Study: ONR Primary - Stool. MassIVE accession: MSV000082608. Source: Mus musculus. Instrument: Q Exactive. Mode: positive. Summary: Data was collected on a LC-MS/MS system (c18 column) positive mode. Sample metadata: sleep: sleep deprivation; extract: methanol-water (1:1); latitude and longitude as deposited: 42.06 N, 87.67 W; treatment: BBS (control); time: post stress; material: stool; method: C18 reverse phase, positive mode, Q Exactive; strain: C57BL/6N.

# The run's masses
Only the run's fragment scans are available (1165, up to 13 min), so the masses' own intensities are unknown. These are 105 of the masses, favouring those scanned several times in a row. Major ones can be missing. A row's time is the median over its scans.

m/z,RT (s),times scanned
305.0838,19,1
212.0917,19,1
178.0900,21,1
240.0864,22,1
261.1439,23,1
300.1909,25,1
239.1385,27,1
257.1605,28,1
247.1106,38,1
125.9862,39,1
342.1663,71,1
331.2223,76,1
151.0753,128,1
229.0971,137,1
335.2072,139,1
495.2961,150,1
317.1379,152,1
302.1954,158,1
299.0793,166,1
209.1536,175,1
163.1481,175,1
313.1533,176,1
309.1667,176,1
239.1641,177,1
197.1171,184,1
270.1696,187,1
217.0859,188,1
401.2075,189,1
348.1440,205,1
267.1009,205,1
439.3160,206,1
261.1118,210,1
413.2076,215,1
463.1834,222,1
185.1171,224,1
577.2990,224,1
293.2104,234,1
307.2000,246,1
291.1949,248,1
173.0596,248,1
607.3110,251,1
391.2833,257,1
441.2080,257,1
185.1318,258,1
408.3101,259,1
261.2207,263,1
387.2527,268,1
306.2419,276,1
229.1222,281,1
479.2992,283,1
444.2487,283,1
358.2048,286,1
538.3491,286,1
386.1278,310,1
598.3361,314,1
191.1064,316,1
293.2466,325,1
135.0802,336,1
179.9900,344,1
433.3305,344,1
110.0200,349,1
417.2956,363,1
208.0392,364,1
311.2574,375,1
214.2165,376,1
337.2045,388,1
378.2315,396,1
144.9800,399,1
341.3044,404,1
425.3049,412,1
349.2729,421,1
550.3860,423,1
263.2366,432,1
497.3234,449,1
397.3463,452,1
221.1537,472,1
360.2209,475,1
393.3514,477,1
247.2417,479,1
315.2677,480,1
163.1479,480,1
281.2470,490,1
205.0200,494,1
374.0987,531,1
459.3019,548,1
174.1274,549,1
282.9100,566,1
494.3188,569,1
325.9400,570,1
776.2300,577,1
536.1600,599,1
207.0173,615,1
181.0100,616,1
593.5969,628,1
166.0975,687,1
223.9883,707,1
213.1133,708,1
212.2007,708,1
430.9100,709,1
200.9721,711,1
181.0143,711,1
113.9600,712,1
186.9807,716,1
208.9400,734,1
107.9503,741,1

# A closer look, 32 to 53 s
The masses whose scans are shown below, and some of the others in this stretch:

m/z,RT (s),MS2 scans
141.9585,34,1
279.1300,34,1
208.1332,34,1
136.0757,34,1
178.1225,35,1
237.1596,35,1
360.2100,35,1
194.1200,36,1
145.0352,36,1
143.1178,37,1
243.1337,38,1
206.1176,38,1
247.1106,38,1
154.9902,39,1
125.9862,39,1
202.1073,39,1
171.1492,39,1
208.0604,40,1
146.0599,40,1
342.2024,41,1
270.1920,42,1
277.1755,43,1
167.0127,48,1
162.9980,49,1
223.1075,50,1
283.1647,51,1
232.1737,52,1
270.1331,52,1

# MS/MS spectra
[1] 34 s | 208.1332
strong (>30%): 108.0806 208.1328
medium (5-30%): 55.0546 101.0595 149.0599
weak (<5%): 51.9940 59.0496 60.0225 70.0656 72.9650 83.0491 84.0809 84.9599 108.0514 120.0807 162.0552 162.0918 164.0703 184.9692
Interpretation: Ion formula C12H18NO2+; adduct and structure open. (p = 1.00).
Assigned peaks: 55.0546 = C4H7+ | 83.0491 = C5H7O+ | 84.0809 = C5H10N+ | 101.0595 = C5H9O2+ | 108.0806 = C7H10N+ | 149.0599 = C9H9O2+ (loss of C3H9N) | 162.0918 = C10H12NO+ (loss of C2H6O) | 164.0703 = C9H10NO2+ (loss of C3H8) | 208.1328 = precursor

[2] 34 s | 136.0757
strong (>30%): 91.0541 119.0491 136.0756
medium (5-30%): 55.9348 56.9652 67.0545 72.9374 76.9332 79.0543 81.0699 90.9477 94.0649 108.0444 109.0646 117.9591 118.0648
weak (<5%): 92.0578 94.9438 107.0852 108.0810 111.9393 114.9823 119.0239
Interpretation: Ion formula C8H10NO+; adduct and structure open. (p = 1.00).
Assigned peaks: 67.0545 = C5H7+ (loss of C3H3NO) | 79.0543 = C6H7+ (loss of C2H3NO) | 81.0699 = C6H9+ (loss of C2HNO) | 91.0541 = C7H7+ (loss of CH3NO) | 94.0649 = C6H8N+ (loss of C2H2O) | 108.0444 = C6H6NO+ (loss of C2H4) | 108.0810 = C7H10N+ (loss of CO) | 109.0646 = C7H9O+ (loss of HCN) | 118.0648 = C8H8N+ (loss of H2O) | 119.0491 = C8H7O+ (loss of NH3) | 136.0756 = precursor

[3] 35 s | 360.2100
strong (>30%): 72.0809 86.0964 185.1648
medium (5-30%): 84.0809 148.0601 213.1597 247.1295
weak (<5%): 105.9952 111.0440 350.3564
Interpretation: By mass alone: 86.0964 C5H12N+, 84.0809 C5H10N+, 72.0809 C4H10N+. Often a marker: 86.0964 (leucine or isoleucine immonium), 84.0809 (lysine or pipecolate immonium); isomers are possible.

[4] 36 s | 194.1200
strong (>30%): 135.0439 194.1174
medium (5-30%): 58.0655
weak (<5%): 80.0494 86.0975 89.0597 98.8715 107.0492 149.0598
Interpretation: Likely formula C11H15NO2 ([M+H]+, ion C11H16NO2+). (p = 0.82).
Assigned peaks: 58.0655 = C3H8N+ | 135.0439 = C8H7O2+ (loss of C3H9N) | 194.1174 = precursor
Candidates for C11H15NO2 [M+H]+, with the chance of each: 20% Butyl 4-aminobenzoate, CCCCOC(=O)c1ccc(N)cc1 | 4% pentyl pyridine-4-carboxylate, CCCCCOC(=O)c1ccncc1 | 76% none of these

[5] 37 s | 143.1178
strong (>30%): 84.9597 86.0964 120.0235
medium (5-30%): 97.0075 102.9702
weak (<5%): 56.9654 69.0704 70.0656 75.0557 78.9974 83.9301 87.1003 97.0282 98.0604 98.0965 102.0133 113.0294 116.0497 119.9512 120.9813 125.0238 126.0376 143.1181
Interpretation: Likely formula C7H14N2O ([M+H]+, ion C7H15N2O+). Some main peaks are unassigned, so the spectrum may be mixed.

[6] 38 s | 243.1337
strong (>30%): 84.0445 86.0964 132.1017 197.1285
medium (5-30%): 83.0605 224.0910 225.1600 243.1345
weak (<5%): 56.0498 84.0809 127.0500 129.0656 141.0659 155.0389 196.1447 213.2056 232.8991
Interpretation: Ion formula C11H19N2O4+; adduct and structure open. (p = 1.00).
Assigned peaks: 83.0605 = C4H7N2+ | 84.0445 = C4H6NO+ | 84.0809 = C5H10N+ | 86.0964 = C5H12N+ | 132.1017 = C6H14NO2+ | 197.1285 = C10H17N2O2+ (loss of CH2O2) | 243.1345 = precursor

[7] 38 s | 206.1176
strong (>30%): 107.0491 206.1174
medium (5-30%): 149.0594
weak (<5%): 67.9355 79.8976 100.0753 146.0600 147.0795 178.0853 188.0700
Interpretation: Ion formula C12H16NO2+; adduct and structure open. (p = 0.99).
Assigned peaks: 100.0753 = C5H10NO+ | 107.0491 = C7H7O+ (loss of C5H9NO) | 146.0600 = C9H8NO+ (loss of C3H8O) | 147.0795 = C10H11O+ (loss of C2H5NO) | 149.0594 = C9H9O2+ (loss of C3H7N) | 178.0853 = C10H12NO2+ (loss of C2H4) | 206.1174 = precursor

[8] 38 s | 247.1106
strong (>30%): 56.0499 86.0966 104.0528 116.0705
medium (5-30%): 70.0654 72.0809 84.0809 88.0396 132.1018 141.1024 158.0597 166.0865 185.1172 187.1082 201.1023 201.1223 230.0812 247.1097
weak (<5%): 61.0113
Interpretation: Likely Methionylproline, CSCCC(N)C(=O)N1CCCC1C(=O)O or a close isomer (C10H18N2O3S, [M+H]+). (p = 0.74).
Assigned peaks: 56.0499 = C3H6N+ | 61.0113 = C2H5S+ | 70.0654 = C4H8N+ | 72.0809 = C4H10N+ | 84.0809 = C5H10N+ | 86.0966 = C5H12N+ | 88.0396 = C3H6NO2+ | 104.0528 = C4H10NS+ | 116.0705 = C5H10NO2+ | 132.1018 = C6H14NO2+ | 141.1024 = C7H13N2O+ | 166.0865 = C9H12NO2+ | 185.1172 = C10H17O3+ (loss of H2N2S) | 187.1082 = C8H15N2O3+ (loss of C2H4S) | 201.1223 = C9H17N2O3+ (loss of CH2S) | 247.1097 = precursor

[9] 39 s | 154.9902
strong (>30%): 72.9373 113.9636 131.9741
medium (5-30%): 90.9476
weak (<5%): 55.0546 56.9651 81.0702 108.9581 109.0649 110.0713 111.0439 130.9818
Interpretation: Reads as inorganic or metal-containing ion. (p = 0.80)

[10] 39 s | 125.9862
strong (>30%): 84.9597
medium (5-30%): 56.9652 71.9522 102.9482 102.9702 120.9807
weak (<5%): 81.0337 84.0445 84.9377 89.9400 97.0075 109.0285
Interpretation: Likely calcium adduct ion: CaC3H4NO2+. (p = 0.65)

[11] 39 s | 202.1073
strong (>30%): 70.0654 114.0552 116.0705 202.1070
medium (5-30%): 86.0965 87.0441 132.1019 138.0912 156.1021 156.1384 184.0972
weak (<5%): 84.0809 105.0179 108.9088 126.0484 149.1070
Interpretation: Ion formula C9H16NO4+; adduct and structure open. (p = 1.00). Likely class: Carboxylic acids and derivatives.
Assigned peaks: 70.0654 = C4H8N+ | 86.0965 = C5H12N+ | 87.0441 = C4H7O2+ | 114.0552 = C5H8NO2+ (loss of C4H8O2) | 116.0705 = C5H10NO2+ (loss of C4H6O2) | 132.1019 = C6H14NO2+ (loss of C3H2O2) | 138.0912 = C8H12NO+ (loss of CH2O2 + H2O) | 156.1021 = C8H14NO2+ (loss of CH2O2) | 184.0972 = C9H14NO3+ (loss of H2O) | 202.1070 = precursor

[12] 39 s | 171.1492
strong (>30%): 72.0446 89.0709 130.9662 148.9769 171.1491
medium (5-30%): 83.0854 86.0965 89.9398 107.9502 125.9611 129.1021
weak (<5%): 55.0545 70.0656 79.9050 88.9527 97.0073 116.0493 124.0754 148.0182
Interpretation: Ion formula probably C9H19N2O+.

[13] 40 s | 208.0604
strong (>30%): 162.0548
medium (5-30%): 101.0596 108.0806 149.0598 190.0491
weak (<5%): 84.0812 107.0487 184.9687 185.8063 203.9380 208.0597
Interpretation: Likely formula C10H9NO4 ([M+H]+, ion C10H10NO4+). (p = 0.92).
Assigned peaks: 108.0806 = C7H10N+ (loss of C3O4) | 149.0598 = C9H9O2+ (loss of CHNO2) | 162.0548 = C9H8NO2+ (loss of CH2O2) | 190.0491 = C10H8NO3+ (loss of H2O) | 208.0597 = precursor

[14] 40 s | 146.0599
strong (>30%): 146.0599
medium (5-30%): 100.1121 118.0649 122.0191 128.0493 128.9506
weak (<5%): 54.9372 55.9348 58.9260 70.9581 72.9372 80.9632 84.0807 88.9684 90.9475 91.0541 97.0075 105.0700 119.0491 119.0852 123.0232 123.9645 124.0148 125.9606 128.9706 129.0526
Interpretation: Ion formula C9H8NO+; adduct and structure open.

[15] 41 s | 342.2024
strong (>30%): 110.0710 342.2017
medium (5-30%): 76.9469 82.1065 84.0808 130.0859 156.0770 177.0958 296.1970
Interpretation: Likely formula C16H27N3O5 ([M+H]+, ion C16H28N3O5+). A better scan would help confirm this. (p = 0.79).
Assigned peaks: 84.0808 = C5H10N+ | 110.0710 = C5H8N3+ | 130.0859 = C6H12NO2+ | 156.0770 = C6H10N3O2+ | 296.1970 = C15H26N3O3+ (loss of CH2O2) | 342.2017 = precursor
Candidates for C16H27N3O5 [M+H]+, with the chance of each: 6% CCC(C)C(NC(=O)C1CC(O)CN1C(=O)C1CCCN1)C(=O)O (in silico) | 4% CC(C)CC(NC(=O)C1CC(O)CN1C(=O)C1CCCN1)C(=O)O (in silico) | 90% none of these

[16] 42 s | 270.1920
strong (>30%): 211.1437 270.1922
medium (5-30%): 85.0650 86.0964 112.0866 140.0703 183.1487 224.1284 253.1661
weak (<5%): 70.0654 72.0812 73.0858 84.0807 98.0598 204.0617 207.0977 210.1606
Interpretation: Likely formula C12H23N5O2 ([M+H]+, ion C12H24N5O2+). (p = 0.93).
Assigned peaks: 70.0654 = C4H8N+ | 85.0650 = C5H9O+ | 86.0964 = C5H12N+ | 98.0598 = C5H8NO+ | 112.0866 = C5H10N3+ | 140.0703 = C7H10NO2+ | 183.1487 = C10H19N2O+ (loss of C2H5N3O) | 210.1606 = C11H20N3O+ (loss of CH4N2O) | 211.1437 = C11H19N2O2+ (loss of CH5N3) | 253.1661 = C12H21N4O2+ (loss of NH3) | 270.1922 = precursor
Candidates for C12H23N5O2 [M+H]+, with the chance of each: 45% cyclo(L-Leu-Arg), CC(C)CC1NC(=O)C(CCCNC(=N)N)NC1=O | 4% CCC(C)C1NC(=O)C(CCCNC(=N)N)NC1=O (in silico) | 51% none of these

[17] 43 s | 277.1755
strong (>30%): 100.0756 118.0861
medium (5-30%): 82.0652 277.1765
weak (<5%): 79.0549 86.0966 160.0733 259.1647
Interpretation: Likely formula C12H24N2O5 ([M+H]+, ion C12H25N2O5+). (p = 1.00).
Assigned peaks: 82.0652 = C5H8N+ | 100.0756 = C5H10NO+ | 118.0861 = C5H12NO2+ | 259.1647 = C12H23N2O4+ (loss of H2O) | 277.1765 = precursor

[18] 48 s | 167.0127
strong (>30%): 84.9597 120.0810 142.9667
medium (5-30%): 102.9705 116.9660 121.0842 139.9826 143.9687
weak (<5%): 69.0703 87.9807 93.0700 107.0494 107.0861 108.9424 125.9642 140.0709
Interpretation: Likely calcium adduct ion: CaC5H7N2O2+. (p = 0.86)

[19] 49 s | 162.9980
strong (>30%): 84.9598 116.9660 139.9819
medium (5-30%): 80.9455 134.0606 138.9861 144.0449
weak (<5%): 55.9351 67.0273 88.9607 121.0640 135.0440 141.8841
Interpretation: Reads as inorganic or metal-containing ion. (p = 0.80)

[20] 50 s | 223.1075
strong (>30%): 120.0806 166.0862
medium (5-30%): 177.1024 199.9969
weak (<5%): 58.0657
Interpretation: Glycyl-phenylalanine, NCC(=O)NC(Cc1ccccc1)C(=O)O or a close isomer (C11H14N2O3, [M+H]+). (p = 0.93).
Assigned peaks: 58.0657 = C3H8N+ | 120.0806 = C8H10N+ | 166.0862 = C9H12NO2+ (loss of C2H3NO) | 177.1024 = C10H13N2O+ (loss of CH2O2)

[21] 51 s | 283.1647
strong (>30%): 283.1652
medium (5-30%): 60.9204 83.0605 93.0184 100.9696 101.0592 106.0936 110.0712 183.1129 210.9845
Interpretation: Ion formula probably C14H23N2O4+. A better scan would help confirm this. (p = 0.78).
Assigned peaks: 83.0605 = C4H7N2+ | 93.0184 = C2H5O4+ | 101.0592 = C5H9O2+ | 183.1129 = C9H15N2O2+ | 283.1652 = precursor

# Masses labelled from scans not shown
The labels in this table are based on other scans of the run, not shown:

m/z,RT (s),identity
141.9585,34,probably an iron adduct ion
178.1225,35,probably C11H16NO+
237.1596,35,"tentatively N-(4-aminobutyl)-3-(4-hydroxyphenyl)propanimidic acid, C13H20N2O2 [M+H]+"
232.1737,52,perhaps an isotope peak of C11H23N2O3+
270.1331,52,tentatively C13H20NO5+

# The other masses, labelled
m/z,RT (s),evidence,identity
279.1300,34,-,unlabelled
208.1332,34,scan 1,C12H18NO2+
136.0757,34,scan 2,C8H10NO+
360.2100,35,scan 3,unlabelled
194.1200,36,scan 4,probably C11H15NO2 [M+H]+
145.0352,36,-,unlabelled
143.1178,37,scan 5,probably C7H14N2O [M+H]+ (the spectrum may be mixed)
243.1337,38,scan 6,C11H19N2O4+
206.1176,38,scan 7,C12H16NO2+
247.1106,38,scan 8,"likely Methionylproline or an isomer, C10H18N2O3S [M+H]+"
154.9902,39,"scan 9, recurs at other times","probably an inorganic or metal-containing ion (perhaps background, or a peak's tail)"
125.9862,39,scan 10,probably a calcium adduct ion
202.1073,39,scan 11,C9H16NO4+
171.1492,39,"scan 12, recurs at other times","tentatively C9H19N2O+ (perhaps background, or a peak's tail)"
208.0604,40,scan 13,probably C10H9NO4 [M+H]+
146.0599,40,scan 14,probably C9H8NO+
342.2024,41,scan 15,probably C16H27N3O5 [M+H]+
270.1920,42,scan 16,probably C12H23N5O2 [M+H]+
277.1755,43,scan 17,probably C12H24N2O5 [M+H]+
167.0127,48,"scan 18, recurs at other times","probably a calcium adduct ion (perhaps background, or a peak's tail)"
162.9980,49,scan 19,probably an inorganic or metal-containing ion
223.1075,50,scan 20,"Glycyl-phenylalanine or an isomer, C11H14N2O3 [M+H]+"
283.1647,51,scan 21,tentatively C14H23N2O4+